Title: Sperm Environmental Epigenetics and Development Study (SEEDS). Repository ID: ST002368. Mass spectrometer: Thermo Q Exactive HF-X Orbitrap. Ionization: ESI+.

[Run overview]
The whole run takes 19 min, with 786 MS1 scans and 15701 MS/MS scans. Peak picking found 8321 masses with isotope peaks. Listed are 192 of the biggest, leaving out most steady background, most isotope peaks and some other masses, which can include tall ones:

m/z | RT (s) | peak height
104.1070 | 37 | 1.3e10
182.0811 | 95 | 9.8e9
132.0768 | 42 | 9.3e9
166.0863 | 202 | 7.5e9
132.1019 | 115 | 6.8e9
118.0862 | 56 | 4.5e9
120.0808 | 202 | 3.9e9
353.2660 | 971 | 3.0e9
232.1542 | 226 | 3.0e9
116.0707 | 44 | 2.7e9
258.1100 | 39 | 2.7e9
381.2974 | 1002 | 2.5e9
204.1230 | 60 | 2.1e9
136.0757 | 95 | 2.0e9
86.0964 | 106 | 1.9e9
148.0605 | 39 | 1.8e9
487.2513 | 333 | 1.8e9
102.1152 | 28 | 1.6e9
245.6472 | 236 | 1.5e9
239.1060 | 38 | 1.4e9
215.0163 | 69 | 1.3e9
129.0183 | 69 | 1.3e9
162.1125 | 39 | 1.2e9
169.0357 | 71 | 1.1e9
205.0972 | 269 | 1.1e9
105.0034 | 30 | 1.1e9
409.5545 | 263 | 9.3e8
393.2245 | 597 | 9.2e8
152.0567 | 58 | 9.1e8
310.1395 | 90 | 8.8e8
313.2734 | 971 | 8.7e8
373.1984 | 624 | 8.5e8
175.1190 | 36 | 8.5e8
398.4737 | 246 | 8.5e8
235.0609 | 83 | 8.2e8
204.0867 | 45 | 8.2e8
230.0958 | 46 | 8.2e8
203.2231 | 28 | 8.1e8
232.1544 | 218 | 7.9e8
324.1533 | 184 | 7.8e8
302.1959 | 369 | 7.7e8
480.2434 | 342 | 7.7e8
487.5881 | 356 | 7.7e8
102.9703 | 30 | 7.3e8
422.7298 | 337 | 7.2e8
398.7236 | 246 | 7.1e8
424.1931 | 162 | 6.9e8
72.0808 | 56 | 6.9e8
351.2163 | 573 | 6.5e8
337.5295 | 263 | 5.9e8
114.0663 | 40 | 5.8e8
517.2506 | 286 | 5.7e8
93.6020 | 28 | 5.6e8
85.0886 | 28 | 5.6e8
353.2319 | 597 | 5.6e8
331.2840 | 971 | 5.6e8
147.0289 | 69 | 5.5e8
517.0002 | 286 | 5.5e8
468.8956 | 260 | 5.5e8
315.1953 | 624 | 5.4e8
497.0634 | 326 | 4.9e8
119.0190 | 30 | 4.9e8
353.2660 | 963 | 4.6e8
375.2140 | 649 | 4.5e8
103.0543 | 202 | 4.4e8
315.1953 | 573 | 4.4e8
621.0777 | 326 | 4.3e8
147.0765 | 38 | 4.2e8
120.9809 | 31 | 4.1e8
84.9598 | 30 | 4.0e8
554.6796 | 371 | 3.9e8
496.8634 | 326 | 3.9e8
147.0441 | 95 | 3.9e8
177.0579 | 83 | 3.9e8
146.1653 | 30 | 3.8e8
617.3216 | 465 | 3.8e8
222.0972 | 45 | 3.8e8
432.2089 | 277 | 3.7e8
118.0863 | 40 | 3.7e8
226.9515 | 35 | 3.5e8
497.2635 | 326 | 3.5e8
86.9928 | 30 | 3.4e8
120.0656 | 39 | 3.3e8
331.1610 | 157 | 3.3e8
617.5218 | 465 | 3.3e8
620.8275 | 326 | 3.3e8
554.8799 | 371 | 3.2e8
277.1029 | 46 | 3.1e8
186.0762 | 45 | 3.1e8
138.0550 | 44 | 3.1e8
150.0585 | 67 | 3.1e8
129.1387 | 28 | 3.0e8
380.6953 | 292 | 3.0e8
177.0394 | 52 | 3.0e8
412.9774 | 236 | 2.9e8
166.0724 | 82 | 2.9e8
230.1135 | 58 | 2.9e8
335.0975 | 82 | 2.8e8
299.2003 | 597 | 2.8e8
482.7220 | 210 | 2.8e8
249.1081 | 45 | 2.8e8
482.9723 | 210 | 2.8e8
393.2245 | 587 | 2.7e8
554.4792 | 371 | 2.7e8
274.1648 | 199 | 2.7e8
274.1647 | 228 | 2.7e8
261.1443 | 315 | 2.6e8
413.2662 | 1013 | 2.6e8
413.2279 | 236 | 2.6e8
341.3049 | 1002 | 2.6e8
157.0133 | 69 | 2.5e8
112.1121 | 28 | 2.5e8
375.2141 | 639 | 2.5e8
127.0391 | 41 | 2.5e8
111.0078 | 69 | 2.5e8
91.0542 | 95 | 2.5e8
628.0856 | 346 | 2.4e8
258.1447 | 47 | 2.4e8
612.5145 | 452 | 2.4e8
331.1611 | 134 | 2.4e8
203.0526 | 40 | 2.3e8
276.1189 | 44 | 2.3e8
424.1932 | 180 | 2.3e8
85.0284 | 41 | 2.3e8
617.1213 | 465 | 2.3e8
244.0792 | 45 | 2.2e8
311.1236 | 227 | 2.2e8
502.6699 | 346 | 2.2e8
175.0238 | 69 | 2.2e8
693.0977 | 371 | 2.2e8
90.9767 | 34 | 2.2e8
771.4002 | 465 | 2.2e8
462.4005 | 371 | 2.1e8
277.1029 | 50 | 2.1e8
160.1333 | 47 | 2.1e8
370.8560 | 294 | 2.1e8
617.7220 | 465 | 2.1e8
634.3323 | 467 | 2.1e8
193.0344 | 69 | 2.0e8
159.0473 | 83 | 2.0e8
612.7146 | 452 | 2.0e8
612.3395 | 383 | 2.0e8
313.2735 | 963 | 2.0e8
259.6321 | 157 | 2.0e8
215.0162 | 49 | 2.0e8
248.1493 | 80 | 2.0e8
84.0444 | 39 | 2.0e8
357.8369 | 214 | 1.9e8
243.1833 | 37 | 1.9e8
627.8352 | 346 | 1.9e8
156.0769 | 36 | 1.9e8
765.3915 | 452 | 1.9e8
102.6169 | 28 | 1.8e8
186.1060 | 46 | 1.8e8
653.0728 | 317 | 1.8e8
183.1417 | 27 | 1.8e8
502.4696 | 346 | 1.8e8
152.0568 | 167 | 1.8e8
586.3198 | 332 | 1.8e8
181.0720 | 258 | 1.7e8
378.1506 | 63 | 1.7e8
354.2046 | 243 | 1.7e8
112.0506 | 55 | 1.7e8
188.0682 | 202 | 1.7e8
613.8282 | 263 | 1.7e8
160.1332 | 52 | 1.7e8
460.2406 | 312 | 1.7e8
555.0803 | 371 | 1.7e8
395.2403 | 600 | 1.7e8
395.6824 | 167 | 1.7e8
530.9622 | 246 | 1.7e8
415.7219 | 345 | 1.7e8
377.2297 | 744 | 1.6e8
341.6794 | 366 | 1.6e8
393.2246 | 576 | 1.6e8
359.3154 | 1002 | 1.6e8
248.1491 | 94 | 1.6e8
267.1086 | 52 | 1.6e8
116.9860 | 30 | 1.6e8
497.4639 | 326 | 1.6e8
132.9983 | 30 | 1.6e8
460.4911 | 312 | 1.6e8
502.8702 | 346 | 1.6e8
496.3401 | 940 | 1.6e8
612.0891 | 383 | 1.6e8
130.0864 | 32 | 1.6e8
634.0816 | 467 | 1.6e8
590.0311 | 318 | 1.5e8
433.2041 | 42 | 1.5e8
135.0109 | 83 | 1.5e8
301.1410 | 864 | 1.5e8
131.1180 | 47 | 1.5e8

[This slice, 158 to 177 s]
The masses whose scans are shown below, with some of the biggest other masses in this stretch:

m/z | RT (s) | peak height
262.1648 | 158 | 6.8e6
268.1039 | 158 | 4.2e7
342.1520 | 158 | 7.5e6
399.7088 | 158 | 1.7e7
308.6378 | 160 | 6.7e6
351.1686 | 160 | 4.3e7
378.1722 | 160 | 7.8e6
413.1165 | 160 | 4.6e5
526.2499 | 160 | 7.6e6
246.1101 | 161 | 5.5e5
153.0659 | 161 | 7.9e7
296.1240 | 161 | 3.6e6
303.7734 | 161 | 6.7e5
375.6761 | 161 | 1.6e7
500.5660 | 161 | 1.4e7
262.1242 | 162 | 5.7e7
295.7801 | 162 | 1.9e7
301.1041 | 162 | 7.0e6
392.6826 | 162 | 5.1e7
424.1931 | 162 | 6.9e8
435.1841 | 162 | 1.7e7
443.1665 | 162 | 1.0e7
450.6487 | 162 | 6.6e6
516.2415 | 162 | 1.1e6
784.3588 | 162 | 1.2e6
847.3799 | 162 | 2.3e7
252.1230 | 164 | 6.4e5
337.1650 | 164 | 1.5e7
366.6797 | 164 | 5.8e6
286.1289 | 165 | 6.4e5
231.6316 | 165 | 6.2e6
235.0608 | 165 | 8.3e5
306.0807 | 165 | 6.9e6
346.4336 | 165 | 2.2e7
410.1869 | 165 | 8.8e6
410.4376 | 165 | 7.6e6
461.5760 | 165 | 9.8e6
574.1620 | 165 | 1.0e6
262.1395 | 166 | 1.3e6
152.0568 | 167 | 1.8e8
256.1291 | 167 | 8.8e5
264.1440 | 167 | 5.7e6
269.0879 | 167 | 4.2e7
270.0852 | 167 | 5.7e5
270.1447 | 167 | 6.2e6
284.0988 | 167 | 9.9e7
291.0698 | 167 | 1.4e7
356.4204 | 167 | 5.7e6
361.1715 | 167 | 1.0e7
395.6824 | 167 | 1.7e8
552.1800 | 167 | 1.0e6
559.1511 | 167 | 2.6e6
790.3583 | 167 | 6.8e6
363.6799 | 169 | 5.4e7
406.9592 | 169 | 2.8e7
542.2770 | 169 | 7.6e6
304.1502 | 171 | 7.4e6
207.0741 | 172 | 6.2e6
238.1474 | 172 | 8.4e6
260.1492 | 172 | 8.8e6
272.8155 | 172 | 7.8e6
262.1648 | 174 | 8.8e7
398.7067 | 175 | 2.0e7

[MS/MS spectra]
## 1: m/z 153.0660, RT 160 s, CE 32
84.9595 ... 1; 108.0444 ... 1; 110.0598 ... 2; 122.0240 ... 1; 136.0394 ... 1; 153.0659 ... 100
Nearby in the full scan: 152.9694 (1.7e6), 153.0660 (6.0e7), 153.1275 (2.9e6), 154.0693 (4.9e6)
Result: Ion formula C7H9N2O2+; adduct and structure open. May be an in-source fragment.
Peaks:
- m/z 153.0659 C7H9N2O2+ (precursor)
- m/z 136.0394 C7H6NO2+ loss of NH3
- m/z 122.0240 C6H4NO2+ loss of CH5N
- m/z 110.0598 C6H8NO+ loss of HNCO
- m/z 108.0444 C6H6NO+ loss of CH3NO

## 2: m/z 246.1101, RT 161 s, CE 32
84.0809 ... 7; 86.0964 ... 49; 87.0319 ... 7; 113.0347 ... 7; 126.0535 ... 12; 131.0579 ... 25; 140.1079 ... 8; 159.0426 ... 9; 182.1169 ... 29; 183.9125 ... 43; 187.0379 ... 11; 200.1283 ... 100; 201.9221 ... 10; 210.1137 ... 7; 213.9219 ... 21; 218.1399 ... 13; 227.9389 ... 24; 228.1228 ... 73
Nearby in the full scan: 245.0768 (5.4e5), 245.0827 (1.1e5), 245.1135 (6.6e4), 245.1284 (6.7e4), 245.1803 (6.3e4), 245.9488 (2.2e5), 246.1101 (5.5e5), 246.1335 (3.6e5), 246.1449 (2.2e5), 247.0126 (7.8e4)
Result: Ion formula C12H17NNaO3+; adduct and structure open. Another ion of the same compound would help confirm this. Much of the strong signal is not assigned to this ion. The spectrum may be mixed.

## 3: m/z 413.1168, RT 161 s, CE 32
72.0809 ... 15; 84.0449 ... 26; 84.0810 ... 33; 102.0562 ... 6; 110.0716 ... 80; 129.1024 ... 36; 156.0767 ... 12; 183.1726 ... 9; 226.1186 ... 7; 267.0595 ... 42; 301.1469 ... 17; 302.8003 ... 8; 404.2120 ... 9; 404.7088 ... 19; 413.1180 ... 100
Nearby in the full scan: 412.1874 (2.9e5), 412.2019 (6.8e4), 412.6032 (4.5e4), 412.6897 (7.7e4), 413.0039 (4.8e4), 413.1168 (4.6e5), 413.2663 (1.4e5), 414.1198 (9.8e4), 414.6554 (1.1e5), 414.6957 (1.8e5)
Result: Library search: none. No formula scored well. Losses from the precursor: C6H10O4 to 267.0595. By mass alone: 156.0767 C6H10N3O2+, 129.1024 C6H13N2O+, 110.0716 C5H8N3+, 84.0810 C5H10N+, 84.0449 C4H6NO+, 72.0809 C4H10N+. Often a marker: 110.0716 (histidine immonium), 84.0810 (lysine or pipecolate immonium), 84.0449 (glutamate or glutamine fragment); isomers are possible.

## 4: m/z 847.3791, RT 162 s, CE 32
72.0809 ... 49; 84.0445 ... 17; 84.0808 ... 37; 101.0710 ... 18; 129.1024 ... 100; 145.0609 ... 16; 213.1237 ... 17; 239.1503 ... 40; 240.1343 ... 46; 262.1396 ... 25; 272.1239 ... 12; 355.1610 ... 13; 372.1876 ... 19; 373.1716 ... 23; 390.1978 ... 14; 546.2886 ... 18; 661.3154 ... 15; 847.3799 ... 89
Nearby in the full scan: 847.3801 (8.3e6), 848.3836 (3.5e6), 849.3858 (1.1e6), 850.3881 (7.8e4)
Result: Ion C33H55N10O16+, likely [M+H]+ of C33H54N10O16; structure open.
Peaks:
- m/z 847.3799 C33H55N10O16+ (precursor)
- m/z 272.1239 C11H18N3O5+
- m/z 262.1396 C10H20N3O5+
- m/z 240.1343 C11H18N3O3+
- m/z 239.1503 C11H19N4O2+
- m/z 213.1237 C10H17N2O3+
- m/z 145.0609 C5H9N2O3+
- m/z 129.1024 C6H13N2O+
- m/z 101.0710 C4H9N2O+
- m/z 84.0808 C5H10N+
- m/z 84.0445 C4H6NO+
- m/z 72.0809 C4H10N+

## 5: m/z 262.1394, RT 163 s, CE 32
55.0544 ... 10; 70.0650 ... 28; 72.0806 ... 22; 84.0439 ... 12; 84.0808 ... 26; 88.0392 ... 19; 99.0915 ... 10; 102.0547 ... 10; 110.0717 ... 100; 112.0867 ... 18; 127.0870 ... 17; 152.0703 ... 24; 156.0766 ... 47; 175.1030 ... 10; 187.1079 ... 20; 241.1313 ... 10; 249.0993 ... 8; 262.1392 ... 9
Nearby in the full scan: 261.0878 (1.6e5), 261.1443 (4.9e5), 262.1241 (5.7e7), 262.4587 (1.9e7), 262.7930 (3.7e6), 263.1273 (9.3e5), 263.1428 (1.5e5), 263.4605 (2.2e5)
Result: Ion C10H20N3O5+, likely [M+H]+ of C10H19N3O5; structure open. A better scan would help confirm this. The spectrum may be mixed.
Peaks:
- m/z 262.1392 C10H20N3O5+ (precursor)
- m/z 187.1079 C8H15N2O3+ loss of C2H5NO2
- m/z 156.0766 C6H10N3O2+ loss of C4H10O3
- m/z 152.0703 C8H10NO2+
- m/z 127.0870 C6H11N2O+ loss of C4H9NO4
- m/z 112.0867 C5H10N3+ loss of C5H10O5
- m/z 110.0717 C5H8N3+ loss of C5H12O5
- m/z 102.0547 C4H8NO2+ loss of C6H12N2O3
- m/z 99.0915 C5H11N2+ loss of C5H9NO5
- m/z 88.0392 C3H6NO2+ loss of C7H14N2O3
- m/z 84.0808 C5H10N+ loss of C5H10N2O5
- m/z 84.0439 C4H6NO+ loss of C6H14N2O4
- m/z 72.0806 C4H10N+ loss of C6H10N2O5
- m/z 70.0650 C4H8N+ loss of C6H12N2O5
- m/z 55.0544 C4H7+
Possible structures for C10H19N3O5 [M+H]+ (probability):
- 0.15 H-Lys-Asp-OH, NCCCCC(N)C(=O)NC(CC(=O)O)C(=O)O
- 0.03 Alpha-Aspartyl-lysine, NCCCCC(NC(=O)C(N)CC(=O)O)C(=O)O
- 0.82 something else

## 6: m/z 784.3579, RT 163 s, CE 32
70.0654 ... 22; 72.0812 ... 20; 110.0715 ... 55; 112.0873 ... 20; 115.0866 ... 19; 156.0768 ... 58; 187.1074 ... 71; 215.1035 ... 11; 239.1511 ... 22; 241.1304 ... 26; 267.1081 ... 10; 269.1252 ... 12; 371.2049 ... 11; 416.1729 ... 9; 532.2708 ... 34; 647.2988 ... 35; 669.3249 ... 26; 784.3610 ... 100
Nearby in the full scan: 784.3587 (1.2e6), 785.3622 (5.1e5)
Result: Ion C31H50N11O13+, likely [M+H]+ of C31H49N11O13; structure open.
Peaks:
- m/z 784.3610 C31H50N11O13+ (precursor)
- m/z 647.2988 C25H43N8O12+ loss of C6H7N3O
- m/z 241.1304 C10H17N4O3+
- m/z 239.1511 C11H19N4O2+
- m/z 187.1074 C8H15N2O3+
- m/z 156.0768 C6H10N3O2+
- m/z 115.0866 C5H11N2O+
- m/z 112.0873 C5H10N3+
- m/z 110.0715 C5H8N3+
- m/z 72.0812 C4H10N+
- m/z 70.0654 C4H8N+
Possible structures for C31H49N11O13 [M+H]+ (probability):
- 0.21 CC(C)C(NC(=O)C(N)CC(=O)O)C(=O)NC(CCCNC(=N)N)C(=O)NC(CCC(=O)O)C(=O)NC(CCC(=O)O)C(=O)NC(Cc1cnc[nH]1)C(=O)O (in silico)
- 0.79 something else

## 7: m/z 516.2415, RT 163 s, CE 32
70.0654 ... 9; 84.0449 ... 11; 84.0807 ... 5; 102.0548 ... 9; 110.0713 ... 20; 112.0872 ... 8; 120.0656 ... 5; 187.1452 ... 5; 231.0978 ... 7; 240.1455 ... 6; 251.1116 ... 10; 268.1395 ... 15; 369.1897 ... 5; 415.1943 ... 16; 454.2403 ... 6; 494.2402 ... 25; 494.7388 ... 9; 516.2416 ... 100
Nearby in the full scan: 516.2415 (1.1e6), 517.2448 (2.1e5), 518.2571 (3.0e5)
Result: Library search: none. No formula scored well. By mass alone: 120.0656 C4H10NO3+, 112.0872 C5H10N3+, 110.0713 C5H8N3+, 102.0548 C4H8NO2+, 84.0807 C5H10N+, 84.0449 C4H6NO+, 70.0654 C4H8N+. Often a marker: 110.0713 (histidine immonium), 84.0807 (lysine or pipecolate immonium), 84.0449 (glutamate or glutamine fragment); isomers are possible.

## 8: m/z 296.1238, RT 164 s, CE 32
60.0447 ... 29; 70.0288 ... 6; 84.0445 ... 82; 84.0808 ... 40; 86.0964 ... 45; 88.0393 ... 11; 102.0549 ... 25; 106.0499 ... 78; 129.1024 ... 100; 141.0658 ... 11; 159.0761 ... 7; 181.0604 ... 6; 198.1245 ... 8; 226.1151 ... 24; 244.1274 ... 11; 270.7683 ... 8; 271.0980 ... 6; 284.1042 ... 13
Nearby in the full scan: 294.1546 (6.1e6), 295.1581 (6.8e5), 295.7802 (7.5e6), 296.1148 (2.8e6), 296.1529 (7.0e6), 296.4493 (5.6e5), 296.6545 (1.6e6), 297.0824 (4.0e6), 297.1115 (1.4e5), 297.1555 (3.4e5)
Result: Best ion formula, uncertain: C13H18N3O5+. The spectrum may be mixed.
Peaks:
- m/z 198.1245 C9H16N3O2+ loss of C4H2O3
- m/z 181.0604 C8H9N2O3+ loss of C5H9NO2
- m/z 159.0761 C6H11N2O3+ loss of C7H7NO2
- m/z 141.0658 C6H9N2O2+ loss of C7H9NO3
- m/z 129.1024 C6H13N2O+ loss of C7H5NO4
- m/z 106.0499 C3H8NO3+ loss of C10H10N2O2
- m/z 102.0549 C4H8NO2+ loss of C9H10N2O3
- m/z 88.0393 C3H6NO2+
- m/z 86.0964 C5H12N+
- m/z 84.0808 C5H10N+
- m/z 84.0445 C4H6NO+
- m/z 70.0288 C3H4NO+
- m/z 60.0447 C2H6NO+

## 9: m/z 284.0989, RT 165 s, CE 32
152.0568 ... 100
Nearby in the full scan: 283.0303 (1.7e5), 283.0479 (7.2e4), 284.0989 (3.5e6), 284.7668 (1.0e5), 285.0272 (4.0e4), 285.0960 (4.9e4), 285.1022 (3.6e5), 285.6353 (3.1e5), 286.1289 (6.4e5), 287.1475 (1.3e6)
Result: Ion C10H14N5O5+, likely [M+H]+ of C10H13N5O5; structure open.
Peaks:
- m/z 152.0568 C5H6N5O+ loss of C5H8O4
Possible structures for C10H13N5O5 [M+H]+ (probability):
- 0.28 Guanosine, Nc1nc2c(ncn2C2OC(CO)C(O)C2O)c(=O)[nH]1
- 0.04 Crotonoside, Nc1nc(O)nc2c1ncn2C1OC(CO)C(O)C1O
- 0.68 something else

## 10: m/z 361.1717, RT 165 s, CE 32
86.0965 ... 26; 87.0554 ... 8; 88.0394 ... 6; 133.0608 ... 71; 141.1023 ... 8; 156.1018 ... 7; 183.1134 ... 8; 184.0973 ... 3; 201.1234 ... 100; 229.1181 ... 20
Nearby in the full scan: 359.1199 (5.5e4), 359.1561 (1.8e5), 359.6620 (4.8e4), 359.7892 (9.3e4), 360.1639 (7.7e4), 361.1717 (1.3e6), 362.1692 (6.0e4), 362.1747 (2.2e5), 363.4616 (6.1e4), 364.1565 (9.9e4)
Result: Ion C14H25N4O7+, likely [M+H]+ of C14H24N4O7; structure open.
Peaks:
- m/z 229.1181 C10H17N2O4+ loss of C4H8N2O3
- m/z 201.1234 C9H17N2O3+ loss of C5H8N2O4
- m/z 183.1134 C9H15N2O2+ loss of C5H10N2O5
- m/z 156.1018 C8H14NO2+
- m/z 141.1023 C7H13N2O+
- m/z 133.0608 C4H9N2O3+
- m/z 88.0394 C3H6NO2+
- m/z 87.0554 C3H7N2O+
- m/z 86.0965 C5H12N+
Possible structures for C14H24N4O7 [M+H]+ (probability):
- 0.15 Asp-Leu-Asn, CC(C)CC(NC(=O)C(N)CC(=O)O)C(=O)NC(CC(N)=O)C(=O)O
- 0.85 something else

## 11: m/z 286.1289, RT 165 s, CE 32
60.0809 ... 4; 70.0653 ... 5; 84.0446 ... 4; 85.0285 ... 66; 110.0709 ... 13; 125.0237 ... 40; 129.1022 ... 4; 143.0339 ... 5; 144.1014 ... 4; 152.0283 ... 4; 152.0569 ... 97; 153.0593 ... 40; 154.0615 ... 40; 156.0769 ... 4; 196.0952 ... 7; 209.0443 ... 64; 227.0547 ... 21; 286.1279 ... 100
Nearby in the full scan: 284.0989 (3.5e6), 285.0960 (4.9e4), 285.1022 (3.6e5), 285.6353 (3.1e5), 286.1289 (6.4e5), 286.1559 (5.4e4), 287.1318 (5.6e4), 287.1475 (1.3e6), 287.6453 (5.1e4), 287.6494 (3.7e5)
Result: Ion formula C13H20NO6+; adduct and structure open. A better scan would help confirm this.
Peaks:
- m/z 286.1279 C13H20NO6+ (precursor)
- m/z 227.0547 C10H11O6+ loss of C3H9N
- m/z 209.0443 C10H9O5+
- m/z 143.0339 C6H7O4+ loss of C7H13NO2
- m/z 125.0237 C6H5O3+ loss of C7H15NO3
- m/z 85.0285 C4H5O2+
- m/z 70.0653 C4H8N+

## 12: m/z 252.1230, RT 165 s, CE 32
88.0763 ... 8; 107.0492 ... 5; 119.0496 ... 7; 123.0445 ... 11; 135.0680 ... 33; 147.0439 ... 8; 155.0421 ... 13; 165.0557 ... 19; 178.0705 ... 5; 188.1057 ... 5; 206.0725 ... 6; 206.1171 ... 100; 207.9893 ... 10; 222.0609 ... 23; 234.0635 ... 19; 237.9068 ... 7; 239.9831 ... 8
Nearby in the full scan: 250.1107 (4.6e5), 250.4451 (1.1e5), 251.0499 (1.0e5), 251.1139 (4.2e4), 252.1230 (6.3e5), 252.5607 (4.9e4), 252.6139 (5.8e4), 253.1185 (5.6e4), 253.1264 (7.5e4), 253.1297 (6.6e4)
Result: Best ion formula, uncertain: C13H18NO4+. The call may need more than this one scan.
Peaks:
- m/z 206.1171 C12H16NO2+ loss of CH2O2
- m/z 165.0557 C9H9O3+ loss of C4H9NO
- m/z 147.0439 C9H7O2+ loss of C4H11NO2
- m/z 135.0680 C8H9NO+•
- m/z 123.0445 C7H7O2+ loss of C6H11NO2
- m/z 119.0496 C8H7O+ loss of C5H11NO3
- m/z 107.0492 C7H7O+ loss of C6H11NO3
- m/z 88.0763 C4H10NO+ loss of C9H8O3

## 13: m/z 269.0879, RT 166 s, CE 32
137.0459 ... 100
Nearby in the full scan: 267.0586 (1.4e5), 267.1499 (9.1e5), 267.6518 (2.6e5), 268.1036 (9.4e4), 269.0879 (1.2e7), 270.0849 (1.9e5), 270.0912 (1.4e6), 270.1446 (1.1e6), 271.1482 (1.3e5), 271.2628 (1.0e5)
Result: [M+H]+ of C10H12N4O5; best candidate, uncertain: Inosine, O=c1nc[nH]c2c1ncn2C1OC(CO)C(O)C1O. A better scan would help confirm this.
Peaks:
- m/z 137.0459 C5H5N4O+ loss of C5H8O4
Possible structures for C10H12N4O5 [M+H]+ (probability):
- 0.56 Inosine, O=c1nc[nH]c2c1ncn2C1OC(CO)C(O)C1O
- 0.07 Allopurinol riboside, OCC1OC(n2ncc3c(O)ncnc32)C(O)C1O
- 0.37 something else

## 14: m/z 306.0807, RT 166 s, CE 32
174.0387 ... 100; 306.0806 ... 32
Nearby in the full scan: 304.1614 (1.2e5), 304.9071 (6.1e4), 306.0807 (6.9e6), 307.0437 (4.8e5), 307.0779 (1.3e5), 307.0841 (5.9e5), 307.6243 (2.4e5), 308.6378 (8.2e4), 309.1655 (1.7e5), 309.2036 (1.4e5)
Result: Appears at about the same time as scan 9, and the two masses fit one molecule, C10H13N5O5, as [M+H]+ there and [M+Na]+ here. That would make the ion C10H13N5NaO5+.
Peaks:
- m/z 306.0806 C10H13N5NaO5+ (precursor)
- m/z 174.0387 C5H5N5NaO+ loss of C5H8O4

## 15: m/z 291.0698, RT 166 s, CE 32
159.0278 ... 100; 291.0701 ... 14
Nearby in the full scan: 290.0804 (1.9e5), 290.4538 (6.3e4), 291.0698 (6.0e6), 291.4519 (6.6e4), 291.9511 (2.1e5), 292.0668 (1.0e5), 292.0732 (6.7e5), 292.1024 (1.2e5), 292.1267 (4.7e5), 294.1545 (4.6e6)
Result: Elutes with scan 13, and the two masses fit one molecule, C10H12N4O5, as [M+H]+ there and [M+Na]+ here. [M+Na]+ of C10H12N4O5; best candidate, uncertain: Inosine, O=c1nc[nH]c2c1ncn2C1OC(CO)C(O)C1O. Another ion of the same compound would help confirm this.
Peaks:
- m/z 291.0701 C10H12N4NaO5+ (precursor)
- m/z 159.0278 C5H4N4NaO+ loss of C5H8O4

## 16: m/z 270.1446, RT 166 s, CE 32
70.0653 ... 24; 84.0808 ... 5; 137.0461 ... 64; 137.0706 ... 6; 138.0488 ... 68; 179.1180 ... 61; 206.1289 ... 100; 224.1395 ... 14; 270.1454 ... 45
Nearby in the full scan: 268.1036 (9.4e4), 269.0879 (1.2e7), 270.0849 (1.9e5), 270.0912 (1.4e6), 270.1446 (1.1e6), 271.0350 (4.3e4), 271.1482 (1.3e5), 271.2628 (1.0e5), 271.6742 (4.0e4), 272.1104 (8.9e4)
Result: Best ion formula, uncertain: C12H20N3O4+. The spectrum may be mixed.
Peaks:
- m/z 270.1454 C12H20N3O4+ (precursor)
- m/z 224.1395 C11H18N3O2+ loss of CH2O2
- m/z 206.1289 C11H16N3O+ loss of CH2O2 + H2O
- m/z 179.1180 C10H15N2O+ loss of C2H5NO3
- m/z 137.0706 C7H9N2O+ loss of C5H11NO3
- m/z 84.0808 C5H10N+ loss of C7H10N2O4
- m/z 70.0653 C4H8N+

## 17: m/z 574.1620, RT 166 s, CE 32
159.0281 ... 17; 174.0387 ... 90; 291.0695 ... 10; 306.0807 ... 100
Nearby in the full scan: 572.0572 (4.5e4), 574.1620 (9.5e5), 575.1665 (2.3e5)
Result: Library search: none. No formula scored well.

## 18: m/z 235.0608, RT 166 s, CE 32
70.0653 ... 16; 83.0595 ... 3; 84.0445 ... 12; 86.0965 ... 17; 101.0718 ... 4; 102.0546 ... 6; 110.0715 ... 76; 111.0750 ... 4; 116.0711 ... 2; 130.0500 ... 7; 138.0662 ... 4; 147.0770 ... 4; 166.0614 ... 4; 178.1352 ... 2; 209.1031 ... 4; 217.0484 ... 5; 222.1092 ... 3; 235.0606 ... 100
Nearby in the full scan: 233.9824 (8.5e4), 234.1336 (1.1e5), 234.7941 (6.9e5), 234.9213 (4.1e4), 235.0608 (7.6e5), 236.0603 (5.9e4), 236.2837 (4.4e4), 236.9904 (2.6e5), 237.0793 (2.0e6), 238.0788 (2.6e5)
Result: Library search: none. No formula scored well. By mass alone: 138.0662 C6H8N3O+, 130.0500 C5H8NO3+, 110.0715 C5H8N3+, 102.0546 C4H8NO2+, 86.0965 C5H12N+, 84.0445 C4H6NO+, 70.0653 C4H8N+. Often a marker: 110.0715 (histidine immonium), 86.0965 (leucine or isoleucine immonium), 84.0445 (glutamate or glutamine fragment); isomers are possible.

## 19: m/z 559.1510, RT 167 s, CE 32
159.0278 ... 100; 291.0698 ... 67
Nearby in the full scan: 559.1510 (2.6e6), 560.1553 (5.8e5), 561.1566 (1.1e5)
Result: Comes out with scan 13, and together they fit one molecule, C10H12N4O5, as [M+H]+ there and [2M+Na]+ here. The ion is then C20H24N8NaO10+.
Peaks:
- m/z 159.0278 C5H4N4NaO+

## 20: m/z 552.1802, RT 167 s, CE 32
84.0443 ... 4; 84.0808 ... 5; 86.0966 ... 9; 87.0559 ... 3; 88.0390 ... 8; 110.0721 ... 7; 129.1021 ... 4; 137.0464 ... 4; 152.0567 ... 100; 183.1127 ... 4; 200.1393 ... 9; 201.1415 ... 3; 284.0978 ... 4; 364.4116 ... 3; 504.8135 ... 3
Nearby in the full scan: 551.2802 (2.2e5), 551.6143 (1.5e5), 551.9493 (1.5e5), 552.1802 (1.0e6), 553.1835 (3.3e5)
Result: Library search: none. No formula scored well. By mass alone: 88.0390 C3H6NO2+, 86.0966 C5H12N+, 84.0808 C5H10N+.

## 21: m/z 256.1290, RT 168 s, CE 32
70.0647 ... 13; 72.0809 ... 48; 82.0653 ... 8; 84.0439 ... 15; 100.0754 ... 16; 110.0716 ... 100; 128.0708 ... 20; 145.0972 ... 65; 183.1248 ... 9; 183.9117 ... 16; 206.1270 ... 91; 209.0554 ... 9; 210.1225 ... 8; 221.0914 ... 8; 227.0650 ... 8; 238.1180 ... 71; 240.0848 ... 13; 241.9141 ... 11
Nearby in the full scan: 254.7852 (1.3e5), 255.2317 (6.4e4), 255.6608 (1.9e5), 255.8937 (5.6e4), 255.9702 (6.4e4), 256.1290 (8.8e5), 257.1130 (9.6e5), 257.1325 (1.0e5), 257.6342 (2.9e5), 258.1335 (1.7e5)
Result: Ion formula C11H18N3O4+; adduct and structure open.
Peaks:
- m/z 238.1180 C11H16N3O3+ loss of H2O
- m/z 221.0914 C11H13N2O3+ loss of H2O + NH3
- m/z 145.0972 C6H13N2O2+ loss of C5H5NO2
- m/z 128.0708 C6H10NO2+ loss of C5H8N2O2
- m/z 110.0716 C5H8N3+ loss of C6H10O4
- m/z 100.0754 C5H10NO+ loss of C6H8N2O3
- m/z 84.0439 C4H6NO+ loss of C7H12N2O3
- m/z 82.0653 C5H8N+ loss of C6H10N2O4
- m/z 72.0809 C4H10N+ loss of C7H8N2O4
- m/z 70.0647 C4H8N+ loss of C7H10N2O4

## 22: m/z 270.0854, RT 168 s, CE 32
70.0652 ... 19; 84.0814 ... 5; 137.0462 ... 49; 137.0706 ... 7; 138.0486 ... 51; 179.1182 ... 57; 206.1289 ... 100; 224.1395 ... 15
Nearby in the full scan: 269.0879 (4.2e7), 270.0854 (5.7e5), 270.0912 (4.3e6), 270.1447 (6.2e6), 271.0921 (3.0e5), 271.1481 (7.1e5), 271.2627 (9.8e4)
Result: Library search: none. No formula scored well. By mass alone: 137.0462 C5H5N4O+, 84.0814 C5H10N+, 70.0652 C4H8N+. Often a marker: 70.0652 (proline immonium); isomers are possible. The spectrum may be mixed.

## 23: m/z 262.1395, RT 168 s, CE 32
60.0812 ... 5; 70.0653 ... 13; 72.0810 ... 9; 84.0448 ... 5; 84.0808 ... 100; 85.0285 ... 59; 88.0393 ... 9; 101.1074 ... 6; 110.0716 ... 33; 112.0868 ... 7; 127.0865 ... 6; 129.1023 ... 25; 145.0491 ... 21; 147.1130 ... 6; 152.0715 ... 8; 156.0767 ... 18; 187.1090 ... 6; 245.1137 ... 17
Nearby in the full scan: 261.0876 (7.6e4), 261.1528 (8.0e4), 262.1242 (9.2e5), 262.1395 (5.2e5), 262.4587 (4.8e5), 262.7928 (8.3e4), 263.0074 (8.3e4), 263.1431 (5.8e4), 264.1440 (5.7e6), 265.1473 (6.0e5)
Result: Ion C10H20N3O5+, likely [M+H]+ of C10H19N3O5; structure open. The spectrum may be mixed.
Peaks:
- m/z 245.1137 C10H17N2O5+ loss of NH3
- m/z 156.0767 C6H10N3O2+ loss of C4H10O3
- m/z 152.0715 C8H10NO2+
- m/z 147.1130 C6H15N2O2+ loss of C4H5NO3
- m/z 145.0491 C6H9O4+ loss of C4H11N3O
- m/z 129.1023 C6H13N2O+ loss of C4H7NO4
- m/z 127.0865 C6H11N2O+ loss of C4H9NO4
- m/z 112.0868 C5H10N3+ loss of C5H10O5
- m/z 110.0716 C5H8N3+ loss of C5H12O5
- m/z 101.1074 C5H13N2+ loss of C5H7NO5
- m/z 88.0393 C3H6NO2+ loss of C7H14N2O3
- m/z 85.0285 C4H5O2+ loss of C6H15N3O3
- m/z 84.0808 C5H10N+ loss of C5H10N2O5
- m/z 84.0448 C4H6NO+ loss of C6H14N2O4
- m/z 72.0810 C4H10N+ loss of C6H10N2O5
- m/z 70.0653 C4H8N+ loss of C6H12N2O5
- m/z 60.0812 C3H10N+
Possible structures for C10H19N3O5 [M+H]+ (probability):
- 0.19 H-Lys-Asp-OH, NCCCCC(N)C(=O)NC(CC(=O)O)C(=O)O
- 0.04 Alpha-Aspartyl-lysine, NCCCCC(NC(=O)C(N)CC(=O)O)C(=O)O
- 0.77 something else

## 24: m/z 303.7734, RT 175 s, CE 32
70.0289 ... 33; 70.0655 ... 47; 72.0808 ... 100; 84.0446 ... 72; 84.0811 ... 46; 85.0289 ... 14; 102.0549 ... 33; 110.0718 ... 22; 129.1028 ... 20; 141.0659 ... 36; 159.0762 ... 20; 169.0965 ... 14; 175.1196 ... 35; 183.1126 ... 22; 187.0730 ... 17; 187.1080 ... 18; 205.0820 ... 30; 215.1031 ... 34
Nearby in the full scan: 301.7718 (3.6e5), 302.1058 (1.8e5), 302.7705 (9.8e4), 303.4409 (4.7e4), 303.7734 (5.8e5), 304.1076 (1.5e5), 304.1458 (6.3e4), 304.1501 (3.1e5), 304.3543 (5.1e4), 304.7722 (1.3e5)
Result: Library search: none. No formula scored well. By mass alone: 102.0549 C4H8NO2+, 85.0289 C4H5O2+, 84.0811 C5H10N+, 84.0446 C4H6NO+, 72.0808 C4H10N+, 70.0655 C4H8N+, 70.0289 C3H4NO+. Often a marker: 84.0811 (lysine or pipecolate immonium), 84.0446 (glutamate or glutamine fragment), 70.0655 (proline immonium); isomers are possible. The spectrum may be mixed.

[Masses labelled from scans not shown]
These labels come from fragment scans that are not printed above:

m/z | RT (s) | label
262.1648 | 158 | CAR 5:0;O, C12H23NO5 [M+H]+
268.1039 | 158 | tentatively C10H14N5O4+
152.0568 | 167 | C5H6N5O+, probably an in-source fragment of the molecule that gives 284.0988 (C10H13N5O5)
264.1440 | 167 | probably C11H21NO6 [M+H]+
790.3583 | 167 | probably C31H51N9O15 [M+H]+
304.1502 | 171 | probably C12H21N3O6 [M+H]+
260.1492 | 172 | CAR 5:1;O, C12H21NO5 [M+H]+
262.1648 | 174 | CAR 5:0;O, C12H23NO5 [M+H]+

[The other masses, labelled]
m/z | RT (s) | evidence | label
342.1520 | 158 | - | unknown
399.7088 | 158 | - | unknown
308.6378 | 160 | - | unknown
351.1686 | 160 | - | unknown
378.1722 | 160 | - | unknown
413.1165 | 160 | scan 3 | unknown
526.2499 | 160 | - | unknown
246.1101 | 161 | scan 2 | probably C12H17NNaO3+ (the spectrum may be mixed)
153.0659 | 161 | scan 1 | C7H9N2O2+
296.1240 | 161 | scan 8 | tentatively C13H18N3O5+ (the spectrum may be mixed)
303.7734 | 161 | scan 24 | unknown
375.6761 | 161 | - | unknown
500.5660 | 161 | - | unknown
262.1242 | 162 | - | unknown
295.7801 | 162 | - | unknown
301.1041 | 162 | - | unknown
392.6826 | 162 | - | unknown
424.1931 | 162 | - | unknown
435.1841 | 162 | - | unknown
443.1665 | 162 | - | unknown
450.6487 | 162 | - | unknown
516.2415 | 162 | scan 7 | unknown
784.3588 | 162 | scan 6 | probably C31H49N11O13 [M+H]+
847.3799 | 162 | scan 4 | probably C33H54N10O16 [M+H]+
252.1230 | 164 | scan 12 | tentatively C13H18NO4+
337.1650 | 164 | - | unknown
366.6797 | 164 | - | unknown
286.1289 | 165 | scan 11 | probably C13H20NO6+
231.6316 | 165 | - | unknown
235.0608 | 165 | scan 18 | unknown
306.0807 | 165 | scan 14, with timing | probably [M+Na]+ of the molecule that gives 284.0988 (C10H13N5O5)
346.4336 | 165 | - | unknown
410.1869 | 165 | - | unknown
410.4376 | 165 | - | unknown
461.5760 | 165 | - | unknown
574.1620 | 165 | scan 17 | unknown
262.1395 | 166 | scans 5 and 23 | probably C10H19N3O5 [M+H]+ (the spectrum may be mixed)
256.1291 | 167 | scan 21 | C11H18N3O4+
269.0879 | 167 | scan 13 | tentatively Inosine, C10H12N4O5 [M+H]+
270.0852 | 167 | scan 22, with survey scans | probably an isotope peak of 269.0879
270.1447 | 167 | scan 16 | tentatively C12H20N3O4+ (the spectrum may be mixed)
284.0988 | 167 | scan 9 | probably C10H13N5O5 [M+H]+
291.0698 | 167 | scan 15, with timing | probably [M+Na]+ of the molecule that gives 269.0879 (tentatively Inosine)
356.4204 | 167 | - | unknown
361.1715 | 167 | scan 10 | probably C14H24N4O7 [M+H]+
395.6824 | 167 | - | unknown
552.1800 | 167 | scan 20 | unknown
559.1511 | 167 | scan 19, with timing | probably [2M+Na]+ of the molecule that gives 269.0879 (tentatively Inosine)
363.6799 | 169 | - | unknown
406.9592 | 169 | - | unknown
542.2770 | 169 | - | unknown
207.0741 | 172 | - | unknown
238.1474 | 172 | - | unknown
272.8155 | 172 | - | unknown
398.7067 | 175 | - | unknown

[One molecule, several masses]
- At 167 s, 3 masses probably come from one molecule, tentatively Inosine (C10H12N4O5): 269.0879 [M+H]+, 291.0698 [M+Na]+ and 559.1511 [2M+Na]+.
- At 167 s, 3 masses probably come from one molecule, C10H13N5O5: 284.0988 [M+H]+, 306.0807 [M+Na]+ and 152.0568 fragment.